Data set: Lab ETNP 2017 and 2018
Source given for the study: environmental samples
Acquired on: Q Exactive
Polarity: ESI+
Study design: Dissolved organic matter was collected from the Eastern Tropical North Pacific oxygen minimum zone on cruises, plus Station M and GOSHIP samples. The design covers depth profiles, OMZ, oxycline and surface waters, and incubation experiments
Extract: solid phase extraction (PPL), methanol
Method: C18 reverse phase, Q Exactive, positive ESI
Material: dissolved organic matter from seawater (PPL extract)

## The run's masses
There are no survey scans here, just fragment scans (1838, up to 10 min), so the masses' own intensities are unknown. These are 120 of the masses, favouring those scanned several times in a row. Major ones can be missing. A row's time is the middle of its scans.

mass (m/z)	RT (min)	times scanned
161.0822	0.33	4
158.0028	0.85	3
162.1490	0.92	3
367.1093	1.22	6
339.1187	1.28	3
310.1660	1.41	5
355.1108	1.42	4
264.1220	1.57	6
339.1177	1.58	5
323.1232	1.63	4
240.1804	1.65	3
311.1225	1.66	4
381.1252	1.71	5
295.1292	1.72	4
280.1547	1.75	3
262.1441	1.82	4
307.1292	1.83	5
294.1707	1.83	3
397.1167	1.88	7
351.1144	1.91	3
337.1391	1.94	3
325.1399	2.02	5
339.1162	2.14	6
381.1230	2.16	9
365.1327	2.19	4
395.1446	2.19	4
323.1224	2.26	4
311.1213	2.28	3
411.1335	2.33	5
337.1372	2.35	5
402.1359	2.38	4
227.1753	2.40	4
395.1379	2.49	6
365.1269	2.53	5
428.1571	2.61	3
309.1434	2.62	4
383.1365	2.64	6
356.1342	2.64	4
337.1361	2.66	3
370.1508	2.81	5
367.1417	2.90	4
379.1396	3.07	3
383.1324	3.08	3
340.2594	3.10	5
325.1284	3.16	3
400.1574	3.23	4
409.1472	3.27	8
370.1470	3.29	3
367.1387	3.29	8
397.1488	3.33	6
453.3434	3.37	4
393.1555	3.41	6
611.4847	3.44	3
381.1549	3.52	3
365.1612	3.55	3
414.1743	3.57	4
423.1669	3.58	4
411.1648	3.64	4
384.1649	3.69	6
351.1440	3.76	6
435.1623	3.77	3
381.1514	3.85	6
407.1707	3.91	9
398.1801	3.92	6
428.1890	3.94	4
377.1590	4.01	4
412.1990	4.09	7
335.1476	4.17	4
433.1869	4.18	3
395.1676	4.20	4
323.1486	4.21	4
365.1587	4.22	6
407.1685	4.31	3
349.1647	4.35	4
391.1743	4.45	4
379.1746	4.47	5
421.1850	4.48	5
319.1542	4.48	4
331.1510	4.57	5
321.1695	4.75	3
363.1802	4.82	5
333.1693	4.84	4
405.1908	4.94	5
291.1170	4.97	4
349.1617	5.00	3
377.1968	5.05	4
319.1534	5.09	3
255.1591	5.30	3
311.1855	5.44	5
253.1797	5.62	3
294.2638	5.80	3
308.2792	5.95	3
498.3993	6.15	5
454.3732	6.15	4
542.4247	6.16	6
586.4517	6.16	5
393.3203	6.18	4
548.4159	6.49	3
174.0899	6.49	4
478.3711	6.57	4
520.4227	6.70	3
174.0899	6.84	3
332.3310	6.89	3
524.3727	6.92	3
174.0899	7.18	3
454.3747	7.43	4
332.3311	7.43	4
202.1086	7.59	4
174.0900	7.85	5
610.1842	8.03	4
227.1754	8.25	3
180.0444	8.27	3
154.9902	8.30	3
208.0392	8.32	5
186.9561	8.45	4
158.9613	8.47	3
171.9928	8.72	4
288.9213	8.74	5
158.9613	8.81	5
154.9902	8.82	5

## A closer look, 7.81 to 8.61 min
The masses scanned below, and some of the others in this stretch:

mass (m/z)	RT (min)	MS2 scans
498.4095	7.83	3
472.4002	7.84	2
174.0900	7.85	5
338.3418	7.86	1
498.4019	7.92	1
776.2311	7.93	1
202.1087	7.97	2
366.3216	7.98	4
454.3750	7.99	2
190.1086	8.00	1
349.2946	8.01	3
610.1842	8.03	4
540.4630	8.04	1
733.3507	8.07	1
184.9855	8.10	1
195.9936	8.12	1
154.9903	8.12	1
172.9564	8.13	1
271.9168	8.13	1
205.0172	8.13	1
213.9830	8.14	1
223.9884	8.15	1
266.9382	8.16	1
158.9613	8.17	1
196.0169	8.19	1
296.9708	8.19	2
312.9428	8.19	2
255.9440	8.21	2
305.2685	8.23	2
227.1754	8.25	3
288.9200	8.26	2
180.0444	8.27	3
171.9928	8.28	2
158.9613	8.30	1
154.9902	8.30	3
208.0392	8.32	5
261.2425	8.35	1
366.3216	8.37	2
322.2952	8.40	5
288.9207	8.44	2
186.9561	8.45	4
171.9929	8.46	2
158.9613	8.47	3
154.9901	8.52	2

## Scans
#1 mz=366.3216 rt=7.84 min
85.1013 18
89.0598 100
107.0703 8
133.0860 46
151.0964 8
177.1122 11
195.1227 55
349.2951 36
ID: C19H44NO5+; most likely C19H40O5 as [M+NH4]+. No structure assigned. Likely class: Organooxygen compounds.
Assigned peaks: 349.2951: C19H41O5+ loss of NH3; 195.1227: C8H19O5+ loss of C11H25N; 151.0964: C6H15O4+; 107.0703: C4H11O3+; 85.1013: C6H13+
Chance of each structure for C19H40O5 [M+NH4]+: 2-[2-[2-(2-undecoxyethoxy)ethoxy]ethoxy]ethanol, CCCCCCCCCCCOCCOCCOCCOCCO (0.49); none of these (0.51)

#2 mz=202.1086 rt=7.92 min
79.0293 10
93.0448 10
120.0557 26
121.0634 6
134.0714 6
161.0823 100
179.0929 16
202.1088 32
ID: The ion is C10H12N5+.
Assigned peaks: 202.1088: C10H12N5+ precursor; 161.0823: C8H9N4+ loss of C2H3N; 134.0714: C7H8N3+ loss of C3H4N2; 120.0557: C6H6N3+ loss of C4H6N2; 93.0448: C5H5N2+ loss of C5H7N3; 79.0293: C4H3N2+ loss of C6H9N3

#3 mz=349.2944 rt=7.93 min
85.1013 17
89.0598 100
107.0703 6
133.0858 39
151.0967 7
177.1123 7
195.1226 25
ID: The ion is C19H41O5+.
Assigned peaks: 195.1226: C8H19O5+ loss of C11H22; 151.0967: C6H15O4+ loss of C13H26O; 107.0703: C4H11O3+; 85.1013: C6H13+

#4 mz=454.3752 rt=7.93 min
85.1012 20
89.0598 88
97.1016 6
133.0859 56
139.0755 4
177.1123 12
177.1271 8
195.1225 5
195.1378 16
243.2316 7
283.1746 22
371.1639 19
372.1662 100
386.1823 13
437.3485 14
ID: The ion is C23H52NO7+.
Assigned peaks: 437.3485: C23H49O7+ loss of NH3; 283.1746: C12H27O7+ loss of C11H25N; 243.2316: C15H31O2+; 195.1378: C12H19O2+; 195.1225: C8H19O5+; 177.1271: C12H17O+; 177.1123: C8H17O4+; 139.0755: C8H11O2+; 133.0859: C6H13O3+; 97.1016: C7H13+; 89.0598: C4H9O2+; 85.1012: C6H13+

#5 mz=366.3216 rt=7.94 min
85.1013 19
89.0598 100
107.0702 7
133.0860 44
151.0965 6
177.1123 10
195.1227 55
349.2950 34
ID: C19H44NO5+; most likely C19H40O5 as [M+NH4]+. No structure assigned. Likely class: Organooxygen compounds.
Assigned peaks: 349.2950: C19H41O5+ loss of NH3; 195.1227: C8H19O5+ loss of C11H25N; 151.0965: C6H15O4+; 107.0702: C4H11O3+; 85.1013: C6H13+
Chance of each structure for C19H40O5 [M+NH4]+: 2-[2-[2-(2-undecoxyethoxy)ethoxy]ethoxy]ethanol, CCCCCCCCCCCOCCOCCOCCOCCO (0.49); none of these (0.51)

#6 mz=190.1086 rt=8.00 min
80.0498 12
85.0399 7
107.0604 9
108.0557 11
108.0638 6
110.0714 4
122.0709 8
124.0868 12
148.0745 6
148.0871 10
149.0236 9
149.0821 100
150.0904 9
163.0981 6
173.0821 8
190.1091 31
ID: The ion is C9H12N5+.
Assigned peaks: 190.1091: C9H12N5+ precursor; 173.0821: C9H9N4+ loss of NH3; 163.0981: C8H11N4+ loss of HCN; 149.0821: C7H9N4+ loss of C2H3N; 148.0871: C8H10N3+ loss of CH2N2; 124.0868: C6H10N3+ loss of C3H2N2; 122.0709: C6H8N3+ loss of C3H4N2; 110.0714: C5H8N3+ loss of C4H4N2; 108.0557: C5H6N3+ loss of C4H6N2; 107.0604: C6H7N2+ loss of C3H5N3; 80.0498: C5H6N+ loss of C4H6N4

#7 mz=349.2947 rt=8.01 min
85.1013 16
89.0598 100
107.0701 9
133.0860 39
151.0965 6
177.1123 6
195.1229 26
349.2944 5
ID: The ion is C19H41O5+.
Assigned peaks: 349.2944: C19H41O5+ precursor; 195.1229: C8H19O5+ loss of C11H22; 151.0965: C6H15O4+ loss of C13H26O; 107.0701: C4H11O3+; 85.1013: C6H13+

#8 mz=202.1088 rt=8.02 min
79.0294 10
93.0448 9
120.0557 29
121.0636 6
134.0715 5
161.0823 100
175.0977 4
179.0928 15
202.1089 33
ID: The ion is C10H12N5+.
Assigned peaks: 202.1089: C10H12N5+ precursor; 175.0977: C9H11N4+ loss of HCN; 161.0823: C8H9N4+ loss of C2H3N; 134.0715: C7H8N3+ loss of C3H4N2; 120.0557: C6H6N3+ loss of C4H6N2; 93.0448: C5H5N2+ loss of C5H7N3; 79.0294: C4H3N2+ loss of C6H9N3

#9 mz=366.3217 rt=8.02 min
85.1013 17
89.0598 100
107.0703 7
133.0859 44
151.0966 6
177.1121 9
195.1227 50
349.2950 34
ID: C19H44NO5+; most likely C19H40O5 as [M+NH4]+. No structure assigned. Likely class: Organooxygen compounds.
Assigned peaks: 349.2950: C19H41O5+ loss of NH3; 195.1227: C8H19O5+ loss of C11H25N; 151.0966: C6H15O4+; 107.0703: C4H11O3+; 85.1013: C6H13+
Chance of each structure for C19H40O5 [M+NH4]+: 2-[2-[2-(2-undecoxyethoxy)ethoxy]ethoxy]ethanol, CCCCCCCCCCCOCCOCCOCCOCCO (0.49); none of these (0.51)

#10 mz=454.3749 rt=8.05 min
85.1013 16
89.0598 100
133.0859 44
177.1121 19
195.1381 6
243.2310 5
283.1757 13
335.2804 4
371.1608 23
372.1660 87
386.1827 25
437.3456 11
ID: C23H52NO7+; most likely C23H48O7 as [M+NH4]+. No structure assigned.
Assigned peaks: 437.3456: C23H49O7+ loss of NH3; 335.2804: C18H39O5+ loss of C5H13NO2; 283.1757: C12H27O7+ loss of C11H25N; 243.2310: C15H31O2+; 195.1381: C12H19O2+; 177.1121: C8H17O4+; 133.0859: C6H13O3+; 89.0598: C4H9O2+; 85.1013: C6H13+
Chance of each structure for C23H48O7 [M+NH4]+: CCCCCCCCOCC(C)OCC(C)OCC(C)OCCOCCOCCO (in silico) (0.10); none of these (0.90)

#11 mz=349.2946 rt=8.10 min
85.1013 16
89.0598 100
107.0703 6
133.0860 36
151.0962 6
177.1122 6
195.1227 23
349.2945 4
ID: The ion is C19H41O5+. Likely class: Organooxygen compounds.
Assigned peaks: 349.2945: C19H41O5+ precursor; 195.1227: C8H19O5+ loss of C11H22; 151.0962: C6H15O4+ loss of C13H26O; 107.0703: C4H11O3+; 85.1013: C6H13+

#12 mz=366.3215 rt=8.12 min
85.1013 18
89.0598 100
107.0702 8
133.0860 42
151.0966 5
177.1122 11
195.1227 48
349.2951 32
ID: C19H44NO5+; most likely C19H40O5 as [M+NH4]+. No structure assigned.
Assigned peaks: 349.2951: C19H41O5+ loss of NH3; 195.1227: C8H19O5+ loss of C11H25N; 151.0966: C6H15O4+; 107.0702: C4H11O3+; 85.1013: C6H13+
Chance of each structure for C19H40O5 [M+NH4]+: 2-[2-[2-(2-undecoxyethoxy)ethoxy]ethoxy]ethanol, CCCCCCCCCCCOCCOCCOCCOCCO (0.49); none of these (0.51)

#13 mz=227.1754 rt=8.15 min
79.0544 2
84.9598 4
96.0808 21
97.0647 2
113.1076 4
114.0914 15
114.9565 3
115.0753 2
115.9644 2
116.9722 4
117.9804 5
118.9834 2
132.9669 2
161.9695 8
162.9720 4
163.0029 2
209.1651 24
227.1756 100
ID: The ion is C12H23N2O2+.
Assigned peaks: 227.1756: C12H23N2O2+ precursor; 209.1651: C12H21N2O+ loss of H2O; 115.0753: C6H11O2+ loss of C6H12N2; 114.0914: C6H12NO+ loss of C6H11NO; 113.1076: C6H13N2+ loss of C6H10O2; 97.0647: C6H9O+ loss of C6H14N2O; 96.0808: C6H10N+ loss of C6H13NO2; 79.0544: C6H7+ loss of C6H16N2O2

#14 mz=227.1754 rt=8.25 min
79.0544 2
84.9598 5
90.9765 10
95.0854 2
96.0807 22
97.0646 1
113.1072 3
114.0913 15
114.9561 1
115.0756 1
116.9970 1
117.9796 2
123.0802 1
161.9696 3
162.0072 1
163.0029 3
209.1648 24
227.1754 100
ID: The ion is C12H23N2O2+.
Assigned peaks: 227.1754: C12H23N2O2+ precursor; 209.1648: C12H21N2O+ loss of H2O; 123.0802: C8H11O+ loss of C4H12N2O; 115.0756: C6H11O2+ loss of C6H12N2; 114.0913: C6H12NO+ loss of C6H11NO; 113.1072: C6H13N2+ loss of C6H10O2; 97.0646: C6H9O+ loss of C6H14N2O; 96.0807: C6H10N+ loss of C6H13NO2; 95.0854: C7H11+ loss of C5H12N2O2; 79.0544: C6H7+ loss of C6H16N2O2

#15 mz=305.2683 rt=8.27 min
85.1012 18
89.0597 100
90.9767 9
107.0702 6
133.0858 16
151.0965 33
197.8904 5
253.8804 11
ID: [M+H]+ of C17H36O4; a weak lead is 2-[2-(2-undecoxyethoxy)ethoxy]ethanol, CCCCCCCCCCCOCCOCCOCCO or something close to it.
Assigned peaks: 151.0965: C6H15O4+ loss of C11H22; 107.0702: C4H11O3+ loss of C13H26O; 85.1012: C6H13+

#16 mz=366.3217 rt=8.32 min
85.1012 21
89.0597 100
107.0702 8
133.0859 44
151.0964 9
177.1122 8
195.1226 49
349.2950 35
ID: C19H44NO5+; most likely C19H40O5 as [M+NH4]+. No structure assigned. Likely class: Organooxygen compounds.
Assigned peaks: 349.2950: C19H41O5+ loss of NH3; 195.1226: C8H19O5+ loss of C11H25N; 151.0964: C6H15O4+; 107.0702: C4H11O3+; 85.1012: C6H13+
Chance of each structure for C19H40O5 [M+NH4]+: 2-[2-[2-(2-undecoxyethoxy)ethoxy]ethoxy]ethanol, CCCCCCCCCCCOCCOCCOCCOCCO (0.49); none of these (0.51)

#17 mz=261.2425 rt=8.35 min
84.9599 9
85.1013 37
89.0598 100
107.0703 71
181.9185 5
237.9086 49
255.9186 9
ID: [M+H]+ of C15H32O3; a weak lead is 2-(2-undecoxyethoxy)ethanol, CCCCCCCCCCCOCCOCCO or something close to it. Likely class: Organooxygen compounds.
Assigned peaks: 107.0703: C4H11O3+ loss of C11H22; 85.1013: C6H13+ loss of C9H20O3
Chance of each structure for C15H32O3 [M+H]+: 2-(2-undecoxyethoxy)ethanol, CCCCCCCCCCCOCCOCCO (0.40); none of these (0.60)

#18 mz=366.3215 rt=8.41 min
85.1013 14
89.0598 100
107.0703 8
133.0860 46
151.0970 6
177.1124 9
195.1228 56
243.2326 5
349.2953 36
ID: C19H44NO5+; most likely C19H40O5 as [M+NH4]+. No structure assigned.
Assigned peaks: 349.2953: C19H41O5+ loss of NH3; 195.1228: C8H19O5+ loss of C11H25N; 151.0970: C6H15O4+; 107.0703: C4H11O3+; 85.1013: C6H13+
Chance of each structure for C19H40O5 [M+NH4]+: 2-[2-[2-(2-undecoxyethoxy)ethoxy]ethoxy]ethanol, CCCCCCCCCCCOCCOCCOCCOCCO (0.49); none of these (0.51)

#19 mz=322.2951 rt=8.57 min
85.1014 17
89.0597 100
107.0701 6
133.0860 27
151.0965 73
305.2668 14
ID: [M+NH4]+ of C17H36O4; a weak lead is 2-[2-(2-undecoxyethoxy)ethoxy]ethanol, CCCCCCCCCCCOCCOCCOCCO or something close to it.
Assigned peaks: 151.0965: C6H15O4+ loss of C11H25N; 107.0701: C4H11O3+; 85.1014: C6H13+

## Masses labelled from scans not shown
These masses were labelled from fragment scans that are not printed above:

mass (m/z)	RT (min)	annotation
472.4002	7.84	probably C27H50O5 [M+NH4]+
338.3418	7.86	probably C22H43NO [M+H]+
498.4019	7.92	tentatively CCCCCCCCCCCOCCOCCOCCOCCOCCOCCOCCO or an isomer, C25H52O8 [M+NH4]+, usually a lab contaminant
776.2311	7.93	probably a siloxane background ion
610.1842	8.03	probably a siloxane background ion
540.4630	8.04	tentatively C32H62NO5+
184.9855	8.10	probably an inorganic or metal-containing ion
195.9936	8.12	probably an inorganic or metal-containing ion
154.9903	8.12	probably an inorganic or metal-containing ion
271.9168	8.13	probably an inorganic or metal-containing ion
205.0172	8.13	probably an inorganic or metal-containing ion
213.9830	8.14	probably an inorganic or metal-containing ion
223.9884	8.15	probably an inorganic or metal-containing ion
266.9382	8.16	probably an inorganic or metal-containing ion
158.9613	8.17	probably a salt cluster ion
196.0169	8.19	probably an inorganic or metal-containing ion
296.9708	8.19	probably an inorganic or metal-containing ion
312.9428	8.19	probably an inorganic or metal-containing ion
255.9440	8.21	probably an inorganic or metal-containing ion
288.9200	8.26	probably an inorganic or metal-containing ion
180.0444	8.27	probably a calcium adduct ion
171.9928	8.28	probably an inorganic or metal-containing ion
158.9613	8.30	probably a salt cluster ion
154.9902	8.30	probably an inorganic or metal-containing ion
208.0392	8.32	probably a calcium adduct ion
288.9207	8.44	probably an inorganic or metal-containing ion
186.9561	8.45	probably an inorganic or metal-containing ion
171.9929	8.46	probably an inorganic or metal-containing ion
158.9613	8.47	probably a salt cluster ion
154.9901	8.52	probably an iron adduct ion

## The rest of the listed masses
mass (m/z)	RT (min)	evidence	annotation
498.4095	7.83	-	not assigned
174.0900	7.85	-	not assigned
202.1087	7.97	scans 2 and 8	C10H12N5+
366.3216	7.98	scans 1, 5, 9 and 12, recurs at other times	probably C19H40O5 [M+NH4]+ (perhaps background, or a peak's tail)
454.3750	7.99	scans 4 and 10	probably C23H48O7 [M+NH4]+
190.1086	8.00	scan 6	C9H12N5+
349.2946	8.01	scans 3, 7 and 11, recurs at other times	C19H41O5+ (perhaps background, or a peak's tail)
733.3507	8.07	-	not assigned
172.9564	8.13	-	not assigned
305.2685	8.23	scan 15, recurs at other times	tentatively 2-[2-(2-undecoxyethoxy)ethoxy]ethanol or an isomer, C17H36O4 [M+H]+, usually a lab contaminant (perhaps background, or a peak's tail)
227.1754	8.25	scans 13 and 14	C12H23N2O2+
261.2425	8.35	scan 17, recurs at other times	tentatively 2-(2-undecoxyethoxy)ethanol or an isomer, C15H32O3 [M+H]+, usually a lab contaminant (perhaps background, or a peak's tail)
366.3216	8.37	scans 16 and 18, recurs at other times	probably C19H40O5 [M+NH4]+ (perhaps background, or a peak's tail)
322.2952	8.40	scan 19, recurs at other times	tentatively 2-[2-(2-undecoxyethoxy)ethoxy]ethanol or an isomer, C17H36O4 [M+NH4]+, usually a lab contaminant (perhaps background, or a peak's tail)